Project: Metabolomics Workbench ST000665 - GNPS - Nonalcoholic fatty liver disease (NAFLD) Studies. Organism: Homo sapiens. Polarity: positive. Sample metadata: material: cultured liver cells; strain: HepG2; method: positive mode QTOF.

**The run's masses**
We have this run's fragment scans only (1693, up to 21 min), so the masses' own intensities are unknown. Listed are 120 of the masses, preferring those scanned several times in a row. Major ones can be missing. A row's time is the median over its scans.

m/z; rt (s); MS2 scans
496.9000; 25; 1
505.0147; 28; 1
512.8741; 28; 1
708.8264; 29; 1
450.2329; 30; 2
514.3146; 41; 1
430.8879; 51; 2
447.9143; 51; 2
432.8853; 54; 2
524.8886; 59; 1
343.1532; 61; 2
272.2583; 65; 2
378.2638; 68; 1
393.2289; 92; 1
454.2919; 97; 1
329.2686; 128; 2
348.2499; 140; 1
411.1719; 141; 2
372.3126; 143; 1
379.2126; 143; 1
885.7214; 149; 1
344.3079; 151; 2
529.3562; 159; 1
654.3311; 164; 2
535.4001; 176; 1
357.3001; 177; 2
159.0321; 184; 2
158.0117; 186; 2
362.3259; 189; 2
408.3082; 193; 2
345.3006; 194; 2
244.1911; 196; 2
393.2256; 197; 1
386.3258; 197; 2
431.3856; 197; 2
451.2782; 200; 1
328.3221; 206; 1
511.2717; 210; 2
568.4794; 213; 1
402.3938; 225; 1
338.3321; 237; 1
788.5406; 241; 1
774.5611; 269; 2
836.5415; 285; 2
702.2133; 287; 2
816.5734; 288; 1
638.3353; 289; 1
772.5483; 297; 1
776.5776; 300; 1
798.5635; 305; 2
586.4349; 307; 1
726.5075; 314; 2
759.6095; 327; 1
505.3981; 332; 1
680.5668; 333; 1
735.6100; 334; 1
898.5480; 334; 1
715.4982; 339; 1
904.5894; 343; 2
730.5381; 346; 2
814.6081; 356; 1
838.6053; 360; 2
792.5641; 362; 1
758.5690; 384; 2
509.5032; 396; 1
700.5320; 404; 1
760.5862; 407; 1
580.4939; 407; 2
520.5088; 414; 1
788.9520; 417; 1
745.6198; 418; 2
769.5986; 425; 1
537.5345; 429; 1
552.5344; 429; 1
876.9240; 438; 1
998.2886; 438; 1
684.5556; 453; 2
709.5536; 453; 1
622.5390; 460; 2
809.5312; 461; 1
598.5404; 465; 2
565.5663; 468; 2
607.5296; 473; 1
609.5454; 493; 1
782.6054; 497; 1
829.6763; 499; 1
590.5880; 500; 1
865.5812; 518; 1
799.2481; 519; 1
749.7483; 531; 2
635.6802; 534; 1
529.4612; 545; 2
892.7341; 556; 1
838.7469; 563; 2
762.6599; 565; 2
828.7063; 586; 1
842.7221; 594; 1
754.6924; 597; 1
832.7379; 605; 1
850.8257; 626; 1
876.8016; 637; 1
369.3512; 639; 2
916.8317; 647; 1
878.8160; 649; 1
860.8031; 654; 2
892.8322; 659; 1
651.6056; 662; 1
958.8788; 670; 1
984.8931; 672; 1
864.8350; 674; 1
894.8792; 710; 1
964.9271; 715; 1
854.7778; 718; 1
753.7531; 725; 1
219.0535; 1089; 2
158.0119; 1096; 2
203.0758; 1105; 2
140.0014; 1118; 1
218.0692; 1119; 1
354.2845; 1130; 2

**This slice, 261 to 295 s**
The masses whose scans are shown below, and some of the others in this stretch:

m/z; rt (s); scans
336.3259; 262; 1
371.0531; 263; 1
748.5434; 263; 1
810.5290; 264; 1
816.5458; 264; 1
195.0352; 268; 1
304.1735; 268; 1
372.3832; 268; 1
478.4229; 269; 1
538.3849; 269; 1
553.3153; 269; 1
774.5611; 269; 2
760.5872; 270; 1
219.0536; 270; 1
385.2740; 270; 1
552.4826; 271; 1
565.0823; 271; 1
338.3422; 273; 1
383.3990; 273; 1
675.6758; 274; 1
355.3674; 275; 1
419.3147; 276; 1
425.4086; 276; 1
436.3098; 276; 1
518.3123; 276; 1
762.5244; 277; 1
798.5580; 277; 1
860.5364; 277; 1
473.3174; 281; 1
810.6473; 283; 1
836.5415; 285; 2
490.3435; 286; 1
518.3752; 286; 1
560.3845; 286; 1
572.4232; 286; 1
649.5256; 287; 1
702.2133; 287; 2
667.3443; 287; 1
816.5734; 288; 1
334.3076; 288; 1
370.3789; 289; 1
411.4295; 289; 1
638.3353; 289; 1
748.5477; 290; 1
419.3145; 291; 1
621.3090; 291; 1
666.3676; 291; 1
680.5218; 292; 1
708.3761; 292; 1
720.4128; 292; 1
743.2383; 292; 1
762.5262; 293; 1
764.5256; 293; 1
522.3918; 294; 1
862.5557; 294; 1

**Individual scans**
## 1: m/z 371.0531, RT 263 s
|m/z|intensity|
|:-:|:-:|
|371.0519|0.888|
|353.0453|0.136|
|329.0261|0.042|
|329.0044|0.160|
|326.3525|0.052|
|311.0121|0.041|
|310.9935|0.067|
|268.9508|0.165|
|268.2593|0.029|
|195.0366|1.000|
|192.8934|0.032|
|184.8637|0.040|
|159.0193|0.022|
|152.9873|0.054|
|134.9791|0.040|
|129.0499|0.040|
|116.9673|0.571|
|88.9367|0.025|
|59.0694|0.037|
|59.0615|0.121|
Reads as metal adduct ion. Confidence 0.78.

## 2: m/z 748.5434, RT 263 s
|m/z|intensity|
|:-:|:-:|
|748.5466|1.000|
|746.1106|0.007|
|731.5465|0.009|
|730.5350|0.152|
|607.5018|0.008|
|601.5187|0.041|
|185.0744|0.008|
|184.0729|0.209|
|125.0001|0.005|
Tentative composition C40H79NO9P+. Confidence 0.65.
Peaks:
  184.0729 C5H15NO4P+
  601.5187 C39H69O4+
  730.5350 C40H77NO8P+ (H2O lost)
  748.5466 C40H79NO9P+ (precursor)

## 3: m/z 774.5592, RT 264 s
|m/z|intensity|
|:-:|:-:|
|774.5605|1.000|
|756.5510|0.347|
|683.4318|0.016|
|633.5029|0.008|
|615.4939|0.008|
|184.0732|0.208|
Likely the lipid PC 34:2;O (C42H80NO9P, [M+H]+). Confidence 0.74.
Peaks:
  184.0732 C5H15NO4P+
  756.5510 C42H79NO8P+ (H2O lost)
  774.5605 C42H81NO9P+ (precursor)

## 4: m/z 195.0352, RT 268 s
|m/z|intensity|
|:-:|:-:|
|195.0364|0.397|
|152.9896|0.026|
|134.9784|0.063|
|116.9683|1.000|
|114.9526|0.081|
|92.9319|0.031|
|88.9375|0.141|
Reads as inorganic or metal-containing ion. Confidence 0.80.

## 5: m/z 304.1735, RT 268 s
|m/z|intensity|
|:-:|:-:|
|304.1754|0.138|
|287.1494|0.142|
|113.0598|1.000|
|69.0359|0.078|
[M+NH4]+ of C14H22O6; a weak lead is C=C(C)C(=O)OCCOCCOCCOC(=O)C(=C)C or something close to it. Confidence 0.52.
Peaks:
  113.0598 C6H9O2+
  287.1494 C14H23O6+ (NH3 lost)
  304.1754 C14H26NO6+ (precursor)
Structure candidates for C14H22O6 [M+NH4]+, most likely first:
  C=C(C)C(=O)OCCOCCOCCOC(=O)C(=C)C, p=47%
  not listed, p=53%

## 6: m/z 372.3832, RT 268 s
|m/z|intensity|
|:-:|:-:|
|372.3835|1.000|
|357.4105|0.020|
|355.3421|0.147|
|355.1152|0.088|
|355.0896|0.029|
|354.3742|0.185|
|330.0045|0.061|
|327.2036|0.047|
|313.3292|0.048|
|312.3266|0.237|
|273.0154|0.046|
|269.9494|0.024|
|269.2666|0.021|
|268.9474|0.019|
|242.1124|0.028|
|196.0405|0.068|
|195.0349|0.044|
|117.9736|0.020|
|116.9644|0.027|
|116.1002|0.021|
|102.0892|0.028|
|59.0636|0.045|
Tentative composition C23H50NO2+.

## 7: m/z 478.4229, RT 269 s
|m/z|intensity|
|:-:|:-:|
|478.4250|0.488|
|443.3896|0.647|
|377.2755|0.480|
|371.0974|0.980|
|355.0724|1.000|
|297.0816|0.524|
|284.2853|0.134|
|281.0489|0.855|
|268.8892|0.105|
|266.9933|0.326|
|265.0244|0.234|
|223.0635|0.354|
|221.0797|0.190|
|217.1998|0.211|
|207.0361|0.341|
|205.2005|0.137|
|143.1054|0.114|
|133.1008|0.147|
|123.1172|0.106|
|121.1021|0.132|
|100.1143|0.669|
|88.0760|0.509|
Low-mass fragments fit 133.1008 C10H13+, 123.1172 C9H15+, 121.1021 C9H13+, 88.0760 C4H10NO+.

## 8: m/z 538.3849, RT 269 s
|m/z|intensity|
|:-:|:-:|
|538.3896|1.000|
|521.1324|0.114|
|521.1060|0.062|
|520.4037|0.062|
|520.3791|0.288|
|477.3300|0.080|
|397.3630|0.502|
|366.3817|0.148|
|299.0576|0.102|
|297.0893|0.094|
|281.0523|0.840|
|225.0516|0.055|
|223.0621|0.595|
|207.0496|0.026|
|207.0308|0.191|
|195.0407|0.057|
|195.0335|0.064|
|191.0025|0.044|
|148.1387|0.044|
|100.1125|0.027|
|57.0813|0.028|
Tentative composition C27H57NO7P+. A better scan would help confirm this.

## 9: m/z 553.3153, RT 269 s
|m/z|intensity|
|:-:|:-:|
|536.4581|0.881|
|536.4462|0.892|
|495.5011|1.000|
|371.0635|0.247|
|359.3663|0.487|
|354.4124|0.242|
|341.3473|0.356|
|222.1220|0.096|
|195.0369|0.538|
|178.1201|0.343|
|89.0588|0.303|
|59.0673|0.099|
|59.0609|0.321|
Low-mass fragments fit 89.0588 C4H9O2+, 59.0609 C2H7N2+. Possible markers: 89.0588 (polyethylene glycol unit).

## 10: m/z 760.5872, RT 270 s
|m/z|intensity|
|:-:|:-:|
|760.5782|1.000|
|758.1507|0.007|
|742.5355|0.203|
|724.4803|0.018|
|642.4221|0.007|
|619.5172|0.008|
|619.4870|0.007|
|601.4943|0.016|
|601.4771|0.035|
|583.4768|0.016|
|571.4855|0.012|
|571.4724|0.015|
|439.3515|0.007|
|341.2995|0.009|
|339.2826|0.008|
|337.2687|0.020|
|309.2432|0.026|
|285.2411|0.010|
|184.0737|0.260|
PC 34:1, C42H82NO8P, [M+H]+; phosphatidylcholine by its class-specific fragments.
Peaks:
  184.0737 C5H15NO4P+
  309.2432 C19H33O3+
  571.4855 C34H68O4P+
  601.4943 C35H70O5P+
  760.5782 C42H83NO8P+ (precursor)

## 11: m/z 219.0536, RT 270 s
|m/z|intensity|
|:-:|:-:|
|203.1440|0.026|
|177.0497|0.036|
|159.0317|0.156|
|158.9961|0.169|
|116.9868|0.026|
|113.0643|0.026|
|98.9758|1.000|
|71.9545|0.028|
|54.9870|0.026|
Reads as metal adduct ion. Confidence 0.60.

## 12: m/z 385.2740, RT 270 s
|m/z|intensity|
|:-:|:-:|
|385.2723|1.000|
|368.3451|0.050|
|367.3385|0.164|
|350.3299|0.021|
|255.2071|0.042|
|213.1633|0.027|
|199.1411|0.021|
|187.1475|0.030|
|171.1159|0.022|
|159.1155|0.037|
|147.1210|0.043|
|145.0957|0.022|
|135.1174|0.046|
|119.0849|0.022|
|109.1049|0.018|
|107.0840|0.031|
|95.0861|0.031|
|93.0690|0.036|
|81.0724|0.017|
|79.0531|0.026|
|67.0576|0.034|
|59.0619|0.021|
Tentative composition C25H37O3+.

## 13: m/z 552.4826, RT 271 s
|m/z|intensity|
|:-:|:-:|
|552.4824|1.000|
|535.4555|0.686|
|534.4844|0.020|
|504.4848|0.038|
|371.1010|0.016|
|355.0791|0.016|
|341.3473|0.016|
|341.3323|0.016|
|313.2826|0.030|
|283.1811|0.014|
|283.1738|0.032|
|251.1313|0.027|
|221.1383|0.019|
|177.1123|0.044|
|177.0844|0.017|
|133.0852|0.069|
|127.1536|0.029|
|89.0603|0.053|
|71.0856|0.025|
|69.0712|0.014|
[M+NH4]+ of C30H62O7; a weak lead is CCCCCCCCCCCCCCCCCCOCCOCCOCCOCCOCCOCCO or something close to it. Confidence 0.53.
Peaks:
  283.1738 C12H27O7+
  535.4555 C30H63O7+ (NH3 lost)
  552.4824 C30H66NO7+ (precursor)

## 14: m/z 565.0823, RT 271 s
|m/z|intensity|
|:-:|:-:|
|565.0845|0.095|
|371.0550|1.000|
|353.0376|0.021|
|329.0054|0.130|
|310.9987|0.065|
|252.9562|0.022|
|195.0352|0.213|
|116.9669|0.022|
Tentative formulas, best first: C16H27N2O16P2+, score 0.17; C27H22N2O8PS+, score 0.11.

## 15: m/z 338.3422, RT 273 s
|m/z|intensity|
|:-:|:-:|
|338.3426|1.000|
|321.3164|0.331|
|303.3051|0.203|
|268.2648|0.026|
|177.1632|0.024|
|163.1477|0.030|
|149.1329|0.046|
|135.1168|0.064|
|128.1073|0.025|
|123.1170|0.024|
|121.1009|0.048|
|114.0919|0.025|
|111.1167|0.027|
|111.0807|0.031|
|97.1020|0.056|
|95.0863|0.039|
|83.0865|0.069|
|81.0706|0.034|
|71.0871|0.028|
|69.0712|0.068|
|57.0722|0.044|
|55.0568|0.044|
FA 22:1 amide, C22H43NO, [M+H]+ (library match). Double-bond position and branching are not determined.
Peaks:
  81.0706 C6H9+
  83.0865 C6H11+
  95.0863 C7H11+
  97.1020 C7H13+
  111.0807 C7H11O+
  111.1167 C8H15+
  114.0919 C6H12NO+
  121.1009 C9H13+
  123.1170 C9H15+
  128.1073 C7H14NO+
  135.1168 C10H15+
  149.1329 C11H17+
  163.1477 C12H19+
  177.1632 C13H21+
  268.2648 C17H34NO+ (C5H10 lost)
  303.3051 C22H39+ (H2O + NH3 lost)
  321.3164 C22H41O+ (NH3 lost)
  338.3426 C22H44NO+ (precursor)

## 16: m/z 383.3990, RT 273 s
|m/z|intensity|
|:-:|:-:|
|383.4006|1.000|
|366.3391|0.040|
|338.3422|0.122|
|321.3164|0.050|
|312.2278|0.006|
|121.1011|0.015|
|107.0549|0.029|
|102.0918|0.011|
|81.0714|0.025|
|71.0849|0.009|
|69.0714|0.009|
Tentative composition C24H51N2O+. A better scan would help confirm this.

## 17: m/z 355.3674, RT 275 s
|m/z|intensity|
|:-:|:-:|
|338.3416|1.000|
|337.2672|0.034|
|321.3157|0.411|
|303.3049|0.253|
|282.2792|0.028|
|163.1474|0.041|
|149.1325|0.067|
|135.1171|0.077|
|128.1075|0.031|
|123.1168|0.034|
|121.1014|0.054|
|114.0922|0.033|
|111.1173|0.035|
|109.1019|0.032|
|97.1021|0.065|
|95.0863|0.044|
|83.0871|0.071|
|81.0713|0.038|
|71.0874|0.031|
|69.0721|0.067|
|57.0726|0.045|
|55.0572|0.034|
Comes out with scan 15, and the two masses fit one molecule, C22H43NO, as [M+H]+ there and [M+NH4]+ here. That would make the ion C22H47N2O+.
Peaks:
  95.0863 C7H11+
  97.1021 C7H13+
  121.1014 C9H13+
  135.1171 C10H15+
  149.1325 C11H17+
  163.1474 C12H19+
  338.3416 C22H44NO+ (NH3 lost)

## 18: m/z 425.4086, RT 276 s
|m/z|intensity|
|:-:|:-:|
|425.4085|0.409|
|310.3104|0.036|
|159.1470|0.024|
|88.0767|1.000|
Low-mass fragments fit 88.0767 C4H10NO+. Tentative formulas, best first: C26H53N2O2+, score 0.61. The first would be C26H52N2O2 as [M+H]+.

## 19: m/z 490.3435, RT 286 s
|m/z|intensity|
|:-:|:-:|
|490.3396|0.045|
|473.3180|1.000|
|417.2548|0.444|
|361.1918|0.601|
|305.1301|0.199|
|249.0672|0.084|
Tentative composition C29H49NO3P+. Confidence 0.78.
Peaks:
  249.0672 C13H14O3P+
  305.1301 C17H22O3P+
  361.1918 C21H30O3P+
  417.2548 C25H38O3P+ (C4H11N lost)
  473.3180 C29H46O3P+ (NH3 lost)
  490.3396 C29H49NO3P+ (precursor)

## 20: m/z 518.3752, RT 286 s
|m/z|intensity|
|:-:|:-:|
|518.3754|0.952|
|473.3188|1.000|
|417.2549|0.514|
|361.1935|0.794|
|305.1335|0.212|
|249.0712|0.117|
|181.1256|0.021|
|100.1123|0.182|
Losses from the precursor: C2H7N to 473.3188. Low-mass fragments fit 100.1123 C6H14N+.

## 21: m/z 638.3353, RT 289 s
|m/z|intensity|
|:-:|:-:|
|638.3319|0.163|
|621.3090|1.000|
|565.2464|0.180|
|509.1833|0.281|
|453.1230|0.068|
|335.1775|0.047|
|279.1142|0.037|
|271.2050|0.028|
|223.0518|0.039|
Tentative composition C33H54NO7P2+. Confidence 0.59.
Peaks:
  453.1230 C21H27O7P2+
  509.1833 C25H35O7P2+
  565.2464 C29H43O7P2+ (C4H11N lost)
  621.3090 C33H51O7P2+ (NH3 lost)
  638.3319 C33H54NO7P2+ (precursor)
Structure candidates for C33H50O7P2 [M+NH4]+, most likely first:
  CC(C)(C)c1ccc(OP2OCC3(CO2)COP(=O)(Oc2ccc(C(C)(C)C)cc2C(C)(C)C)OC3)c(C(C)(C)C)c1, p=39%
  not listed, p=61%

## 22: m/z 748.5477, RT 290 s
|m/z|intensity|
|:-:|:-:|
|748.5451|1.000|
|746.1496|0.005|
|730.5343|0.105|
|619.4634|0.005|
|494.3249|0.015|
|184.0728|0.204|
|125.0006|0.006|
Tentative composition C40H79NO9P+. Confidence 0.65.
Peaks:
  184.0728 C5H15NO4P+
  494.3249 C24H49NO7P+
  748.5451 C40H79NO9P+ (precursor)

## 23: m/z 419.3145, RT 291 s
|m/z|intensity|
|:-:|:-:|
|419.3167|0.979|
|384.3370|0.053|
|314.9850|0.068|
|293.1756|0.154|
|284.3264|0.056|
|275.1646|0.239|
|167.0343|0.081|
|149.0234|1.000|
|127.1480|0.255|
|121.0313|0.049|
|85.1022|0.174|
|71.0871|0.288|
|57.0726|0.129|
[M+H]+ of C26H42O4; a weak lead is Diisononyl phthalate, CC(C)CCCCCCOC(=O)c1ccccc1C(=O)OCCCCCCC(C)C or something close to it. Confidence 0.61.
Peaks:
  85.1022 C6H13+
  127.1480 C9H19+
  149.0234 C8H5O3+
  167.0343 C8H7O4+
  275.1646 C17H23O3+
  293.1756 C17H25O4+
  419.3167 C26H43O4+ (precursor)

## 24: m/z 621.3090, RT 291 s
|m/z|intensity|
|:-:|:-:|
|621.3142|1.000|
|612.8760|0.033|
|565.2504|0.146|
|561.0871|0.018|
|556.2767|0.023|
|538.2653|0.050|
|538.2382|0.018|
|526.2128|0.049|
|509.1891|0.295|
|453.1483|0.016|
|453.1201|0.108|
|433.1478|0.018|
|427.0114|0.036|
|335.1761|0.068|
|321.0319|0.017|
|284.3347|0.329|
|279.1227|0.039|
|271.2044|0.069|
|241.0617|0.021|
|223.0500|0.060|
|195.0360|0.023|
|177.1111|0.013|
Ion C33H51O7P2+, likely [M+H]+ of C33H50O7P2; structure open. A better scan would help confirm this. Confidence 0.89.
Peaks:
  223.0500 C4H17O6P2+
  241.0617 C11H14O4P+
  271.2044 C19H27O+
  321.0319 C18H10O4P+
  509.1891 C25H35O7P2+
  538.2653 C28H44O6P2+•
  565.2504 C29H43O7P2+ (C4H8 lost)
  621.3142 C33H51O7P2+ (precursor)
Structure candidates for C33H50O7P2 [M+H]+, most likely first:
  CC(C)(C)c1ccc(OP2OCC3(CO2)COP(=O)(Oc2ccc(C(C)(C)C)cc2C(C)(C)C)OC3)c(C(C)(C)C)c1, p=29%
  CC(C)(C)c1ccc(OP2(=O)OCC3(CO2)COP(=O)(c2ccc(C(C)(C)C)cc2C(C)(C)C)OC3)c(C(C)(C)C)c1 (in silico), p=3%
  not listed, p=68%

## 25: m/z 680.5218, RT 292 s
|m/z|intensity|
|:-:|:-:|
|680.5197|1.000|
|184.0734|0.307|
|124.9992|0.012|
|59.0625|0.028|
Tentative composition C36H75NO8P+. Confidence 0.83. Class: Glycerophospholipids.
Peaks:
  184.0734 C5H15NO4P+
  680.5197 C36H75NO8P+ (precursor)

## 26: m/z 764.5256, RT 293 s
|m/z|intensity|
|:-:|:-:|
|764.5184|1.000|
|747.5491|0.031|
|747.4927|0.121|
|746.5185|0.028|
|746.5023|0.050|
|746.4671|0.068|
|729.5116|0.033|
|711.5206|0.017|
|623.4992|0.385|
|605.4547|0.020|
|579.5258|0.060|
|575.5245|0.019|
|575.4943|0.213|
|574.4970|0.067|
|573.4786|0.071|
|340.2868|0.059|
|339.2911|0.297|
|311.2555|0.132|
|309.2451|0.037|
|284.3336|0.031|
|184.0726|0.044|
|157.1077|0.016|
Tentative composition C40H77NO10P+. The selected precursor is its M+2 isotope peak. Confidence 0.74.

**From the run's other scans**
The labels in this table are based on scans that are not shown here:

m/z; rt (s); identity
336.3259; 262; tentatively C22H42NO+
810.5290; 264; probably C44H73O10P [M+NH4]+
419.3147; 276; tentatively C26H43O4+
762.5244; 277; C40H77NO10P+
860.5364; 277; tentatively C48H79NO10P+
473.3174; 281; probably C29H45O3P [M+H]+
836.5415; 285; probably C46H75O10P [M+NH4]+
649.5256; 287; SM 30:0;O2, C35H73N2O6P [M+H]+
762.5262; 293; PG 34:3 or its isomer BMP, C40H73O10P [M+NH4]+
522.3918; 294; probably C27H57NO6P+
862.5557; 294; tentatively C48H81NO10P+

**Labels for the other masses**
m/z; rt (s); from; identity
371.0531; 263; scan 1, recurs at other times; probably a metal adduct ion (perhaps background, or a peak's tail)
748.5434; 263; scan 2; tentatively C40H79NO9P+
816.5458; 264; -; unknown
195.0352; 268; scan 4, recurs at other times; probably an inorganic or metal-containing ion (perhaps background, or a peak's tail)
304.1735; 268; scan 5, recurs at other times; tentatively C=C(C)C(=O)OCCOCCOCCOC(=O)C(=C)C or an isomer, C14H22O6 [M+NH4]+, usually a lab contaminant (perhaps background, or a peak's tail)
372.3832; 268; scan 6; tentatively C23H50NO2+
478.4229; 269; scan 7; unknown
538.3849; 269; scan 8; tentatively C27H57NO7P+
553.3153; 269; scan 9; unknown
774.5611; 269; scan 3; likely PC 34:2;O, C42H80NO9P [M+H]+
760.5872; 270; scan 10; PC 34:1, C42H82NO8P [M+H]+
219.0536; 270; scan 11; probably a metal adduct ion
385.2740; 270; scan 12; tentatively C25H37O3+
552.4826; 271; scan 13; tentatively CCCCCCCCCCCCCCCCCCOCCOCCOCCOCCOCCOCCO or an isomer, C30H62O7 [M+NH4]+, usually a lab contaminant
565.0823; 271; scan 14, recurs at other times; unknown (perhaps background, or a peak's tail)
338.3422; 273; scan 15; putatively FA 22:1 amide, C22H43NO [M+H]+, usually a lab contaminant
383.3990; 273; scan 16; tentatively C24H51N2O+
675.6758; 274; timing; probably [2M+H]+ of the molecule that gives 338.3422 (putatively FA 22:1 amide), usually a lab contaminant
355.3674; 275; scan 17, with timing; probably [M+NH4]+ of the molecule that gives 338.3422 (putatively FA 22:1 amide), usually a lab contaminant
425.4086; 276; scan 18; unknown
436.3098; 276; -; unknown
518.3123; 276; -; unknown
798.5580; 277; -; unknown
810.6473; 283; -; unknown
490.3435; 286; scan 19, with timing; probably [M+NH4]+ of the molecule that gives 473.3174 (C29H45O3P)
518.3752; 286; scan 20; unknown
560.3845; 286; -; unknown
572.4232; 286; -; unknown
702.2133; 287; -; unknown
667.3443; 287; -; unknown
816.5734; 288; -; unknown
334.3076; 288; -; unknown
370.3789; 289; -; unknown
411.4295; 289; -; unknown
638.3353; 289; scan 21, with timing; probably [M+NH4]+ of the molecule that gives 621.3090 (C33H50O7P2)
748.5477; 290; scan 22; tentatively C40H79NO9P+
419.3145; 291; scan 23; tentatively Diisononyl phthalate or an isomer, C26H42O4 [M+H]+, usually a lab contaminant
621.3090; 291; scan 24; probably C33H50O7P2 [M+H]+
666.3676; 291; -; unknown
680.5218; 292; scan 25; tentatively C36H75NO8P+
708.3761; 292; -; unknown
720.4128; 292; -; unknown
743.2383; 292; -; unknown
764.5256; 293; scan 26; perhaps an isotope peak of C40H77NO10P+

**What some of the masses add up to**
- At 273 s, 3 masses probably come from one molecule, putatively FA 22:1 amide (C22H43NO), usually a lab contaminant: 338.3422 [M+H]+, 355.3674 [M+NH4]+ and 675.6758 [2M+H]+.
- At 281 s, 2 masses probably come from one molecule, C29H45O3P: 473.3174 [M+H]+ and 490.3435 [M+NH4]+.
- At 291 s, 2 masses probably come from one molecule, C33H50O7P2: 621.3090 [M+H]+ and 638.3353 [M+NH4]+.